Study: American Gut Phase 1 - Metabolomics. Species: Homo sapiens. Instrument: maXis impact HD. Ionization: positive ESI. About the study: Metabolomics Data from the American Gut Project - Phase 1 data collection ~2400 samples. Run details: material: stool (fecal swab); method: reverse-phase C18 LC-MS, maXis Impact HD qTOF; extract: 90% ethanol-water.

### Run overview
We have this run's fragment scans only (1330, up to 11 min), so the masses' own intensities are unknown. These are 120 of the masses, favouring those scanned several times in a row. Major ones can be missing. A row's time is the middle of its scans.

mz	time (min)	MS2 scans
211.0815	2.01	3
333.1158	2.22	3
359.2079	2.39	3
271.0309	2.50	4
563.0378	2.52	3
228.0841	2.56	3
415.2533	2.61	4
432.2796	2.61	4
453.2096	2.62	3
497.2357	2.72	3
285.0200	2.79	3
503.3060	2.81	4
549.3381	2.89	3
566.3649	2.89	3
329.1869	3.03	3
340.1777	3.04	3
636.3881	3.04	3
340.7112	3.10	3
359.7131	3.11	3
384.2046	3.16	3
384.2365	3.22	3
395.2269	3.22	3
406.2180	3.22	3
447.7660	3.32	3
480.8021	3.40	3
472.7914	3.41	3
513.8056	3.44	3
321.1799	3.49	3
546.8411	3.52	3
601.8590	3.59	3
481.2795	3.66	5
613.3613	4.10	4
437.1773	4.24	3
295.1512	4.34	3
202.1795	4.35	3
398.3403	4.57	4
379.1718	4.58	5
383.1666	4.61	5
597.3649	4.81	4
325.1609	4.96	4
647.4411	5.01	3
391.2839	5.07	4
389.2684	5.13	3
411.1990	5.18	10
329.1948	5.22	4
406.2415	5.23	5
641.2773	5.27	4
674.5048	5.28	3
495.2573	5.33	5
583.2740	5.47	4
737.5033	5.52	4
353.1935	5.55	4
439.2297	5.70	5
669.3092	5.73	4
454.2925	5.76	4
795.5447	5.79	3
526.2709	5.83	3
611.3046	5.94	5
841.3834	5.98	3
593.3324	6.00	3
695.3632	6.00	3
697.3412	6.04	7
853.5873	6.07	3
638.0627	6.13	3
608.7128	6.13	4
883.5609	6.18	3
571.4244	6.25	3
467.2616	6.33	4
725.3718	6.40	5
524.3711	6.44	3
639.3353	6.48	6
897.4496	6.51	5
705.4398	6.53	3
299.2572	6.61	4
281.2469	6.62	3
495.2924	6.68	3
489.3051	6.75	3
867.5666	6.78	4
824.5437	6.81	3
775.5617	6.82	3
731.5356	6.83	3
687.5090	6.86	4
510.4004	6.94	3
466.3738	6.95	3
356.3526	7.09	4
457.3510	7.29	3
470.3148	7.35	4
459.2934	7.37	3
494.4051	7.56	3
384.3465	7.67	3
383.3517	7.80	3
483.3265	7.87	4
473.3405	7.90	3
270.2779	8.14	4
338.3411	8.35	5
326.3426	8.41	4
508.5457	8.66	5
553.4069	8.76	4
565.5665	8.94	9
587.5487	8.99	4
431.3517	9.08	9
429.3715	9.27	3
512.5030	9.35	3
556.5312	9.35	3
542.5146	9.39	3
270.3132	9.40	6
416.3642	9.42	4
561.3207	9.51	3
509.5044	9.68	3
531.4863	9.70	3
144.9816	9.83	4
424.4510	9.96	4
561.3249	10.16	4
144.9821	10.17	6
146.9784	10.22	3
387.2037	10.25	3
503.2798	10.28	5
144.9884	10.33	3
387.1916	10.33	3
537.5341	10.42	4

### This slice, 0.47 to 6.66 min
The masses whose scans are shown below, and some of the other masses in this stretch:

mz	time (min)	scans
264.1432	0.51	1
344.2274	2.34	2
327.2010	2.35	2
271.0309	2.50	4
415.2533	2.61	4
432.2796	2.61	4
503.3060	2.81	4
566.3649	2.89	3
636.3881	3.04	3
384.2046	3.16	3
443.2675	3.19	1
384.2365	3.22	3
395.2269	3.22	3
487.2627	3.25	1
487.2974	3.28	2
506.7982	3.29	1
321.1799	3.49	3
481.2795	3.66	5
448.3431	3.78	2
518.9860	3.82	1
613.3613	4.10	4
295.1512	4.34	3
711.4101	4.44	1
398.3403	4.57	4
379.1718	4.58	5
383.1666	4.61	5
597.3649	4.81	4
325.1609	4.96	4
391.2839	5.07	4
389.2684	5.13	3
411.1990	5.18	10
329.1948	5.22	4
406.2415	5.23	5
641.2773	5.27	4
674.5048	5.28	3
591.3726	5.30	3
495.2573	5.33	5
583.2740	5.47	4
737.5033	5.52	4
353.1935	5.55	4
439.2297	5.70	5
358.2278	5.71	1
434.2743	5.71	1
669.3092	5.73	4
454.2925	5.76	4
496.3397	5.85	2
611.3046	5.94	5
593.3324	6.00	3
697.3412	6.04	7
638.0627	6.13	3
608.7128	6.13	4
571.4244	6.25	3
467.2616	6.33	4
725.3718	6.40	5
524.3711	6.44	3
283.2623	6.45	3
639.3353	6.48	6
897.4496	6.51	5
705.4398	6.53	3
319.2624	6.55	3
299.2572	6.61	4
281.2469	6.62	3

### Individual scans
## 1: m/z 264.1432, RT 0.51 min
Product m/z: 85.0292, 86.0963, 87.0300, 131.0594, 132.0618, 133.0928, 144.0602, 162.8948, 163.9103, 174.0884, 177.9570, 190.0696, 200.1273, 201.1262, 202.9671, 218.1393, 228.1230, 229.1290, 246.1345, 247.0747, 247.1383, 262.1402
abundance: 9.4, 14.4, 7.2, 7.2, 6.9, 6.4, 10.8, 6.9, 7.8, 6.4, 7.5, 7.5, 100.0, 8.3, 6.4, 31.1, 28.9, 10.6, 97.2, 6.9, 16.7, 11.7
Likely formula C11H21NO6 ([M+H]+, ion C11H22NO6+). Estimated probability 0.95.
Annotated peaks:
  246.1345 = C11H20NO5+ loss of H2O
  228.1230 = C11H18NO4+ loss of 2 H2O
  218.1393 = C10H20NO4+ loss of CH2O2
  200.1273 = C10H18NO3+ loss of CH2O2 + H2O
  190.0696 = C7H12NO5+ loss of C4H10O
  86.0963 = C5H12N+ loss of C6H10O6
  85.0292 = C4H5O2+ loss of C7H17NO4
Ranked candidates for C11H21NO6 [M+H]+:
  CC(C)CC(NCC(=O)C(O)C(O)CO)C(=O)O (0.19)
  CC(C)CC(NCC1(O)OCC(O)C1O)C(=O)O (in silico) (0.11)
  CCC(C)C(NCC(=O)C(O)C(O)CO)C(=O)O (0.04)
  none of these (0.66)

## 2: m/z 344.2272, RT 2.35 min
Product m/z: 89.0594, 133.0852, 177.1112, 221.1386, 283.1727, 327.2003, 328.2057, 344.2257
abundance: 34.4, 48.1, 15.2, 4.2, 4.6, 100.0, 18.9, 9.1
C14H30O8, seen as [M+NH4]+; assigned to heptaethylene glycol, OCCOCCOCCOCCOCCOCCOCCO. Estimated probability 0.97. Likely class: Organooxygen compounds.
Annotated peaks:
  344.2257 = C14H34NO8+ precursor
  327.2003 = C14H31O8+ loss of NH3
  177.1112 = C8H17O4+
  133.0852 = C6H13O3+
  89.0594 = C4H9O2+
Ranked candidates for C14H30O8 [M+NH4]+:
  heptaethylene glycol, OCCOCCOCCOCCOCCOCCOCCO (0.97)
  none of these (0.03)

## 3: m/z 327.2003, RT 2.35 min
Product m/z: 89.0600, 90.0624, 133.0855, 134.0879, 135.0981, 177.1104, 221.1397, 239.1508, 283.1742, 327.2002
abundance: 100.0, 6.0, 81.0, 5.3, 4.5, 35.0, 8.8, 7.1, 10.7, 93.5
Appears at about the same time as scan 2, and together they fit one molecule, C14H30O8, as [M+NH4]+ there and [M+H]+ here. C14H30O8, seen as [M+H]+; assigned to heptaethylene glycol, OCCOCCOCCOCCOCCOCCOCCO. A better scan would help confirm this. Estimated probability 0.92.
Annotated peaks:
  327.2002 = C14H31O8+ precursor
  283.1742 = C12H27O7+ loss of C2H4O
  133.0855 = C6H13O3+ loss of C8H18O5
  89.0600 = C4H9O2+
Ranked candidates for C14H30O8 [M+H]+:
  heptaethylene glycol, OCCOCCOCCOCCOCCOCCOCCO (0.92)
  none of these (0.08)

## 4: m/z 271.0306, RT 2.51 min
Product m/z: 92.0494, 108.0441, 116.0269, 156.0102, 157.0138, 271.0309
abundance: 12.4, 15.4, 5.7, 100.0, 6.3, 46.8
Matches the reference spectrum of sulfamethizole. Formula C9H10N4O2S2, ion [M+H]+, structure Cc1nnc(NS(=O)(=O)c2ccc(N)cc2)s1. Compound class: Benzenoids / Benzene and substituted derivatives.
Annotated peaks:
  271.0309 = C9H11N4O2S2+ precursor
  156.0102 = C6H6NO2S+ loss of C3H5N3S
  116.0269 = C3H6N3S+ loss of C6H5NO2S
  108.0441 = C6H6NO+ loss of C3H5N3OS2
  92.0494 = C6H6N+ loss of C3H5N3O2S2

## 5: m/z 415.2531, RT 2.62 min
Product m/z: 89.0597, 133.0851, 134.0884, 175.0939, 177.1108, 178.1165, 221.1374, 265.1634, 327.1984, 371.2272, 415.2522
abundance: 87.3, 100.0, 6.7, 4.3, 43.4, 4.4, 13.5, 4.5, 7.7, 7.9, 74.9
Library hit: Nonaethylene glycol; C18H38O10; [M+H]+; OCCOCCOCCOCCOCCOCCOCCOCCOCCO. Belongs to Organic oxygen compounds / Organooxygen compounds.
Annotated peaks:
  415.2522 = C18H39O10+ precursor
  371.2272 = C16H35O9+ loss of C2H4O
  265.1634 = C12H25O6+ loss of C6H14O4
  221.1374 = C10H21O5+ loss of C8H18O5
  177.1108 = C8H17O4+
  133.0851 = C6H13O3+
  89.0597 = C4H9O2+

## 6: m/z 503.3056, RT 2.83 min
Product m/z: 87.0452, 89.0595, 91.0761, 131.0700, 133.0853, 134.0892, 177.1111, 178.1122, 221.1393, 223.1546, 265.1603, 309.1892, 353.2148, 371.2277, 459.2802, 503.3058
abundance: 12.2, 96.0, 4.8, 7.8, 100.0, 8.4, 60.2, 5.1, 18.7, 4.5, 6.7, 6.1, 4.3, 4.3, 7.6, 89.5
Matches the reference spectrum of undecaethylene glycol. Formula C22H46O12, ion [M+H]+, structure OCCOCCOCCOCCOCCOCCOCCOCCOCCOCCOCCO. Compound class: Organooxygen compounds.
Annotated peaks:
  503.3058 = C22H47O12+ precursor
  221.1393 = C10H21O5+
  177.1111 = C8H17O4+
  133.0853 = C6H13O3+
  131.0700 = C6H11O3+
  89.0595 = C4H9O2+

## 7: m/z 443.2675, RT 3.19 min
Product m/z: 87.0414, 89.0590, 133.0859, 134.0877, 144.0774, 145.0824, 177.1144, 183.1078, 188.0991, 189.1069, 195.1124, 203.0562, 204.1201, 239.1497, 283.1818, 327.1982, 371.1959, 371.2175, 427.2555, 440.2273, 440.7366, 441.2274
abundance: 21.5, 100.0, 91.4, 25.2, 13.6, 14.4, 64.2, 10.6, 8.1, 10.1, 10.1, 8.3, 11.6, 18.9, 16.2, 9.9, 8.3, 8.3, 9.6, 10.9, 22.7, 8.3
Tentatively CCCCCCCCCCCCOCCOCCOCCOCCOS(=O)(=O)O or a related isomer (C20H42O8S, [M+H]+). Estimated probability 0.68.
Annotated peaks:
  327.1982 = C18H31O3S+
  239.1497 = C10H23O6+
  133.0859 = C6H13O3+
  89.0590 = C4H9O2+

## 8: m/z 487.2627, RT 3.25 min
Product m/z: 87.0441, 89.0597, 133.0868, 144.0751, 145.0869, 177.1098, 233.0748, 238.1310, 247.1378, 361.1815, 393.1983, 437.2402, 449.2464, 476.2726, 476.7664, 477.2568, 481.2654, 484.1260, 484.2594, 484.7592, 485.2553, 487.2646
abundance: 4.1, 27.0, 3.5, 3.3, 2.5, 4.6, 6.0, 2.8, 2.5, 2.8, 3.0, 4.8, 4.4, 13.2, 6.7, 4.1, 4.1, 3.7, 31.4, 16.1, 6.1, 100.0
Fragments with one fitting formula: 89.0597 C4H9O2+, 87.0441 C4H7O2+. Possible markers: 89.0597 (polyethylene glycol unit). Formula: undetermined. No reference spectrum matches.

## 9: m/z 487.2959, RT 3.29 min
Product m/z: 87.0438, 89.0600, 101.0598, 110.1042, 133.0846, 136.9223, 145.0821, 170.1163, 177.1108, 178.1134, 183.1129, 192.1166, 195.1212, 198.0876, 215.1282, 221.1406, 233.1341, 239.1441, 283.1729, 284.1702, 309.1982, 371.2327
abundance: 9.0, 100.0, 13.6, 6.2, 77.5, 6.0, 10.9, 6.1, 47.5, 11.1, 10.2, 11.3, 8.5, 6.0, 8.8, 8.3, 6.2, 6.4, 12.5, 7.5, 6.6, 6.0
Fragments with one fitting formula: 101.0598 C5H9O2+, 89.0600 C4H9O2+, 87.0438 C4H7O2+. Possible markers: 89.0600 (polyethylene glycol unit). Formula: undetermined. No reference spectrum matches.

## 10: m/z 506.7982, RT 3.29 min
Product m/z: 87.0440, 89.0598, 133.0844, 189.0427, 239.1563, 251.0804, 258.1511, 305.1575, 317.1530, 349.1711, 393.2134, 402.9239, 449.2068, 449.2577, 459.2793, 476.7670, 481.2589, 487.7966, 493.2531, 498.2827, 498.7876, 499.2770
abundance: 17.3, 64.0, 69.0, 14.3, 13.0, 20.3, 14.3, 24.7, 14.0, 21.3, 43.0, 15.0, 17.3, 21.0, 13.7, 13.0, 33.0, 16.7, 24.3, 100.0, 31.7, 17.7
Fragments with one fitting formula: 89.0598 C4H9O2+, 87.0440 C4H7O2+. Possible markers: 89.0598 (polyethylene glycol unit). Formula: undetermined. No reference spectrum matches.

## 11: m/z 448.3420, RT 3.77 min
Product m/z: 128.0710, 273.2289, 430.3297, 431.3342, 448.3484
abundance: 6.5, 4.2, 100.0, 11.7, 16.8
Ion formula C27H46NO4+; adduct and structure open. Estimated probability 0.95. Likely class: Steroids and steroid derivatives.
Annotated peaks:
  430.3297 = C27H44NO3+ loss of H2O
  128.0710 = C6H10NO2+

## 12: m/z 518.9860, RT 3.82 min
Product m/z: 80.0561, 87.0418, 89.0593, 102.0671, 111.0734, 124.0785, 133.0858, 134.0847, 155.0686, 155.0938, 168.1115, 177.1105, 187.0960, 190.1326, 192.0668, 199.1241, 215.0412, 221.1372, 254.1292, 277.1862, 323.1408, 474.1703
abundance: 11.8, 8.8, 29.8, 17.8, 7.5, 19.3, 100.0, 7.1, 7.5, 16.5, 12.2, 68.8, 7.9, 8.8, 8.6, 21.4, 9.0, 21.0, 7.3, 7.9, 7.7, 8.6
Fragments with one fitting formula: 133.0858 C6H13O3+, 89.0593 C4H9O2+. Possible markers: 133.0858 (polyethylene glycol unit), 89.0593 (polyethylene glycol unit). Formula: undetermined. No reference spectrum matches.

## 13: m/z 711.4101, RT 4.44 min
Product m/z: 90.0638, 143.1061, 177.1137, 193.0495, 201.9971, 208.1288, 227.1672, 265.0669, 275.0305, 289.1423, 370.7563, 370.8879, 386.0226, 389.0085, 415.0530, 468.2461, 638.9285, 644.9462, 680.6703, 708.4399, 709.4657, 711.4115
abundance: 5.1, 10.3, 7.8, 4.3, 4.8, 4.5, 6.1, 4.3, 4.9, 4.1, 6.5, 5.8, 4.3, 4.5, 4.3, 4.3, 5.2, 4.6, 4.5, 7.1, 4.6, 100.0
Tentative composition C32H64NaO15+. This ion alone may not settle the call.

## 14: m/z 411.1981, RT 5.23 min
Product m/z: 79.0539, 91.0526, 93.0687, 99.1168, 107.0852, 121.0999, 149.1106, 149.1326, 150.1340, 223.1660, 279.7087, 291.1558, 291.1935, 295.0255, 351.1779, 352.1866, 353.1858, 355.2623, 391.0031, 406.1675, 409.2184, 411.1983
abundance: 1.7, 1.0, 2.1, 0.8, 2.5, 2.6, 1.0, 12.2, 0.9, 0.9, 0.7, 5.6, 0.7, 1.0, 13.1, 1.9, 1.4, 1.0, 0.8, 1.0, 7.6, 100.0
Likely formula C19H32O8 ([M+Na]+, ion C19H32NaO8+). Estimated probability 0.95. Likely class: Carboxylic acids and derivatives.
Annotated peaks:
  411.1983 = C19H32NaO8+ precursor
  351.1779 = C17H28NaO6+ loss of C2H4O2
  291.1558 = C15H24NaO4+ loss of C4H8O4
  223.1660 = C12H24NaO2+ loss of C7H8O6
  149.1326 = C11H17+
  107.0852 = C8H11+
  99.1168 = C7H15+
  93.0687 = C7H9+
  79.0539 = C6H7+

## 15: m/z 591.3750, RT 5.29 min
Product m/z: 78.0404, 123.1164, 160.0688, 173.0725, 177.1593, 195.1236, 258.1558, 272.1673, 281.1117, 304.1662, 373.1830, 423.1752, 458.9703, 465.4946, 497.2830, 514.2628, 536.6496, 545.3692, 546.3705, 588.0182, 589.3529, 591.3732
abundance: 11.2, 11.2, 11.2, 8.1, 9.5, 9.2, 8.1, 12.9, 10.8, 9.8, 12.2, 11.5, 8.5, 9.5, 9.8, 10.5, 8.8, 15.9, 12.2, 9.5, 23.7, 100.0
Precursor loses CH2O2 to 545.3692. Fragments with one fitting formula: 123.1164 C9H15+. Formula: undetermined. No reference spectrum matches.

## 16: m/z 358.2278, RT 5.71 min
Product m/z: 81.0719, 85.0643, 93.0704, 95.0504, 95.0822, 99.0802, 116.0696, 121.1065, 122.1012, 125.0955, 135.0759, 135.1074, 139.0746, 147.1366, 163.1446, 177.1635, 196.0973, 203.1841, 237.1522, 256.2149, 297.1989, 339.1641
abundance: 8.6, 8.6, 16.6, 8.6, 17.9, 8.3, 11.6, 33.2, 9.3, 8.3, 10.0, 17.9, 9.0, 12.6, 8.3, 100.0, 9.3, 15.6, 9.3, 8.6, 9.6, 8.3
Fragments with one fitting formula: 116.0696 C5H10NO2+, 93.0704 C7H9+. Formula: undetermined. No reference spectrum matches.

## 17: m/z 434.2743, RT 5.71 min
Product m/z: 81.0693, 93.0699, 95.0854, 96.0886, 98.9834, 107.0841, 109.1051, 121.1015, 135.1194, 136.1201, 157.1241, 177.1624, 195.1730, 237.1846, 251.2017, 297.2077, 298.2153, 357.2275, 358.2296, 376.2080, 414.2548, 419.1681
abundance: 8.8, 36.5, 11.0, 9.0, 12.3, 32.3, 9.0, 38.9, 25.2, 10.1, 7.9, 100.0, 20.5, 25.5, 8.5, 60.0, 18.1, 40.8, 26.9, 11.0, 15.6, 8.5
Ion formula C21H40NO8+; adduct and structure open. Estimated probability 1.00. Likely class: Carboxylic acids and derivatives.
Annotated peaks:
  357.2275 = C19H33O6+ loss of C2H7NO2
  298.2153 = C20H28NO+
  297.2077 = C20H27NO+•
  237.1846 = C15H25O2+ loss of C6H15NO6
  195.1730 = C13H23O+
  177.1624 = C13H21+
  121.1015 = C9H13+
  95.0854 = C7H11+
  93.0699 = C7H9+
  81.0693 = C6H9+

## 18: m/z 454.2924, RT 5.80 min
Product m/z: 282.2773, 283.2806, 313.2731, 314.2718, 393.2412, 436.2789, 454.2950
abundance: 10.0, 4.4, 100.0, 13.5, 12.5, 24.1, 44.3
Lipid: LPE 16:0 (C21H44NO7P, [M+H]+).
Annotated peaks:
  454.2950 = C21H45NO7P+ precursor
  436.2789 = C21H43NO6P+ loss of H2O
  393.2412 = C19H38O6P+ loss of C2H7NO
  313.2731 = C19H37O3+ loss of C2H8NO4P
  282.2773 = C18H36NO+ loss of C3H9O6P

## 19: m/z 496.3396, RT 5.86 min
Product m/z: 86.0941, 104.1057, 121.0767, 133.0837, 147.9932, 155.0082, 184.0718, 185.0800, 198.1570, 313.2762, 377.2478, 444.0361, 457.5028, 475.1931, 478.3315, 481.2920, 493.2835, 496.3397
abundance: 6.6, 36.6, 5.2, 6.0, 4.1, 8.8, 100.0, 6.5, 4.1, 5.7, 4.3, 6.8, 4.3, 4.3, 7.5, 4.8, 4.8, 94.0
Lipid: LPC 16:0 (C24H50NO7P, [M+H]+).
Annotated peaks:
  496.3397 = C24H51NO7P+ precursor
  185.0800 = C9H13O4+
  184.0718 = C5H15NO4P+

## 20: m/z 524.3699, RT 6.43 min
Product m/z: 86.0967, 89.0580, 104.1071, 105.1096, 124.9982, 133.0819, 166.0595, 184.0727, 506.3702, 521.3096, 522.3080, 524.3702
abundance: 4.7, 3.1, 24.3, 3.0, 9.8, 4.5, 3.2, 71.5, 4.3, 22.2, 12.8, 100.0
Fragments are those of a lysophosphatidylcholine. Mass fits LPC 18:0, C26H54NO7P, as [M+H]+.
Annotated peaks:
  524.3702 = C26H55NO7P+ precursor
  184.0727 = C5H15NO4P+
  104.1071 = C5H14NO+
  86.0967 = C5H12N+

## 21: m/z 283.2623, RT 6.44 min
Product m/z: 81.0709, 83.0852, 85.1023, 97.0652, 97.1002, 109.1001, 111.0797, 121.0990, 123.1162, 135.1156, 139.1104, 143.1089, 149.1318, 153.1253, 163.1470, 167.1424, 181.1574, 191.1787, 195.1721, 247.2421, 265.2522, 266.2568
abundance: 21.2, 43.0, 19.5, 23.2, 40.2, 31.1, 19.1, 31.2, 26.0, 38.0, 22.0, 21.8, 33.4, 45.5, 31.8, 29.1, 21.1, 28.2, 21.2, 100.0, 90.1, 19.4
Ion formula C18H35O2+; adduct and structure open. Estimated probability 1.00.
Annotated peaks:
  265.2522 = C18H33O+ loss of H2O
  247.2421 = C18H31+ loss of 2 H2O
  181.1574 = C12H21O+ loss of C6H14O
  167.1424 = C11H19O+ loss of C7H16O
  149.1318 = C11H17+
  135.1156 = C10H15+
  123.1162 = C9H15+ loss of C9H20O2
  111.0797 = C7H11O+ loss of C11H24O
  109.1001 = C8H13+ loss of C10H22O2
  97.1002 = C7H13+ loss of C11H22O2
  97.0652 = C6H9O+ loss of C12H26O
  83.0852 = C6H11+

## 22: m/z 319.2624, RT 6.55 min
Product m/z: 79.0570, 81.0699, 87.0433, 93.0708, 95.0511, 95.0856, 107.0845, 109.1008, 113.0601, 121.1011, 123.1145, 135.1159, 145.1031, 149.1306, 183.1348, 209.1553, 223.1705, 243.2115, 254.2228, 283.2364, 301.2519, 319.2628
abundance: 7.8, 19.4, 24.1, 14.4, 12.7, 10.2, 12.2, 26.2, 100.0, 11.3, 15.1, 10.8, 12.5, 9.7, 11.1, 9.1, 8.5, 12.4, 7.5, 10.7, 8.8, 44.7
Ion formula C21H35O2+; adduct and structure open. Estimated probability 1.00.
Annotated peaks:
  319.2628 = C21H35O2+ precursor
  301.2519 = C21H33O+ loss of H2O
  243.2115 = C18H27+ loss of C3H8O2
  135.1159 = C10H15+ loss of C11H20O2
  121.1011 = C9H13+ loss of C12H22O2
  113.0601 = C6H9O2+
  109.1008 = C8H13+
  107.0845 = C8H11+
  95.0856 = C7H11+
  87.0433 = C4H7O2+
  81.0699 = C6H9+

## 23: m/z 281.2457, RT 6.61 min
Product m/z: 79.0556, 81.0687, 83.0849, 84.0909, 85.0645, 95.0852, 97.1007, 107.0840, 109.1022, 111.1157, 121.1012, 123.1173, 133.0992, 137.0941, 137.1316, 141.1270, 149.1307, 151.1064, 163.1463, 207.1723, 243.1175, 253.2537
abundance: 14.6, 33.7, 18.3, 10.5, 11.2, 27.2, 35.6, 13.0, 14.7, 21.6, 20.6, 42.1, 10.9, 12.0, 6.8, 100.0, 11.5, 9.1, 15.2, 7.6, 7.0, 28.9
Ion formula C18H33O2+; adduct and structure open. Estimated probability 1.00.
Annotated peaks:
  253.2537 = C17H33O+ loss of CO
  141.1270 = C9H17O+ loss of C9H16O
  137.1316 = C10H17+ loss of C8H16O2
  123.1173 = C9H15+ loss of C9H18O2
  121.1012 = C9H13+ loss of C9H20O2
  111.1157 = C8H15+ loss of C10H18O2
  97.1007 = C7H13+ loss of C11H20O2
  95.0852 = C7H11+ loss of C11H22O2
  85.0645 = C5H9O+ loss of C13H24O
  83.0849 = C6H11+ loss of C12H22O2
  81.0687 = C6H9+

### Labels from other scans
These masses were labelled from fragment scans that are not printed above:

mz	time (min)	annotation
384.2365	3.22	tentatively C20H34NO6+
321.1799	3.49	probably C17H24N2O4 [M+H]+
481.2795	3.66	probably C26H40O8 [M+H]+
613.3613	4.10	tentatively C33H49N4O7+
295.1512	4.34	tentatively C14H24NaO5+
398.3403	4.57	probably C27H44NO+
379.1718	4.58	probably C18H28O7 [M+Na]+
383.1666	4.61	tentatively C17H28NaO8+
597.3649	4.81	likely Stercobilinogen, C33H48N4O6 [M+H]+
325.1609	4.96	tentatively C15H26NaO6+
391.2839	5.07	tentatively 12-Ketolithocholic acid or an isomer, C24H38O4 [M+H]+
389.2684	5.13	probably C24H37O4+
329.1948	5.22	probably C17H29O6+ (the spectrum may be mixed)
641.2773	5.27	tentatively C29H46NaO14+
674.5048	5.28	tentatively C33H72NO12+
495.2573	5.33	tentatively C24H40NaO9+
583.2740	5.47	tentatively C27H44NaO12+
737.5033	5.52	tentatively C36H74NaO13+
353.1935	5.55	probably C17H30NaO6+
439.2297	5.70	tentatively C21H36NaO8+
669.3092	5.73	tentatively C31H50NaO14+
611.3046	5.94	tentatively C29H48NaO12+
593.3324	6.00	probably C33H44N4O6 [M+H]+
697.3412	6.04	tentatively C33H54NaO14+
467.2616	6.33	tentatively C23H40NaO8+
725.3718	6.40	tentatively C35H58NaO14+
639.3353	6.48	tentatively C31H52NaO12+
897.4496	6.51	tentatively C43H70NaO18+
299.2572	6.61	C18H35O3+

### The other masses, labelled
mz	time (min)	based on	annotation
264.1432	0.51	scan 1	probably C11H21NO6 [M+H]+
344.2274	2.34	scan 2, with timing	probably [M+NH4]+ of the molecule that gives 327.2010 (likely heptaethylene glycol), usually a lab contaminant
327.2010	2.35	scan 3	likely heptaethylene glycol, C14H30O8 [M+H]+, usually a lab contaminant
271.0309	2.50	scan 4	putatively sulfamethizole, C9H10N4O2S2 [M+H]+, often an added standard
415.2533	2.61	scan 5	putatively Nonaethylene glycol, C18H38O10 [M+H]+, usually a lab contaminant
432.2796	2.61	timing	probably [M+NH4]+ of the molecule that gives 415.2533 (putatively Nonaethylene glycol), usually a lab contaminant
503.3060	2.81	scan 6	putatively undecaethylene glycol, C22H46O12 [M+H]+, usually a lab contaminant
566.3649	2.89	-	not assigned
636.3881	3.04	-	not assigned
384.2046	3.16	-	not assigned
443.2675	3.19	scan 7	tentatively CCCCCCCCCCCCOCCOCCOCCOCCOS(=O)(=O)O or an isomer, C20H42O8S [M+H]+, usually a lab contaminant
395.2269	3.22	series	likely an ethoxylated polymer, one of a series with steps of C2H4O
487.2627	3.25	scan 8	not assigned
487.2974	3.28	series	likely an ethoxylated polymer, one of a series with steps of C2H4O
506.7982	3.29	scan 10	not assigned
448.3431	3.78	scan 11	C27H46NO4+
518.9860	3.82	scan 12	not assigned
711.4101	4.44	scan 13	tentatively C32H64NaO15+
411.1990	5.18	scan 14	probably C19H32O8 [M+Na]+
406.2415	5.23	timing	probably [M+NH4]+ of the molecule that gives 411.1990 (C19H32O8)
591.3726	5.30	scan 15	not assigned
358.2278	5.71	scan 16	not assigned
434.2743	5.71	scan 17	C21H40NO8+
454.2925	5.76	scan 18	LPE 16:0, C21H44NO7P [M+H]+
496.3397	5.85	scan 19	LPC 16:0, C24H50NO7P [M+H]+
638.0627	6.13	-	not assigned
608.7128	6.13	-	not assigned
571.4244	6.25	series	likely an ethoxylated polymer, one of a series with steps of C2H4O
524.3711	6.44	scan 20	LPC 18:0, C26H54NO7P [M+H]+
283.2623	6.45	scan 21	C18H35O2+
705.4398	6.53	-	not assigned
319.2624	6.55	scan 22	C21H35O2+
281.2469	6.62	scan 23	C18H33O2+

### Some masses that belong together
- At 2.35 min, 2 masses probably come from one molecule, likely heptaethylene glycol (C14H30O8), usually a lab contaminant: 327.2010 [M+H]+ and 344.2274 [M+NH4]+.
- At 2.61 min, 2 masses probably come from one molecule, putatively Nonaethylene glycol (C18H38O10), usually a lab contaminant: 415.2533 [M+H]+ and 432.2796 [M+NH4]+.
- At 5.18 min, 2 masses probably come from one molecule, C19H32O8: 411.1990 [M+Na]+ and 406.2415 [M+NH4]+.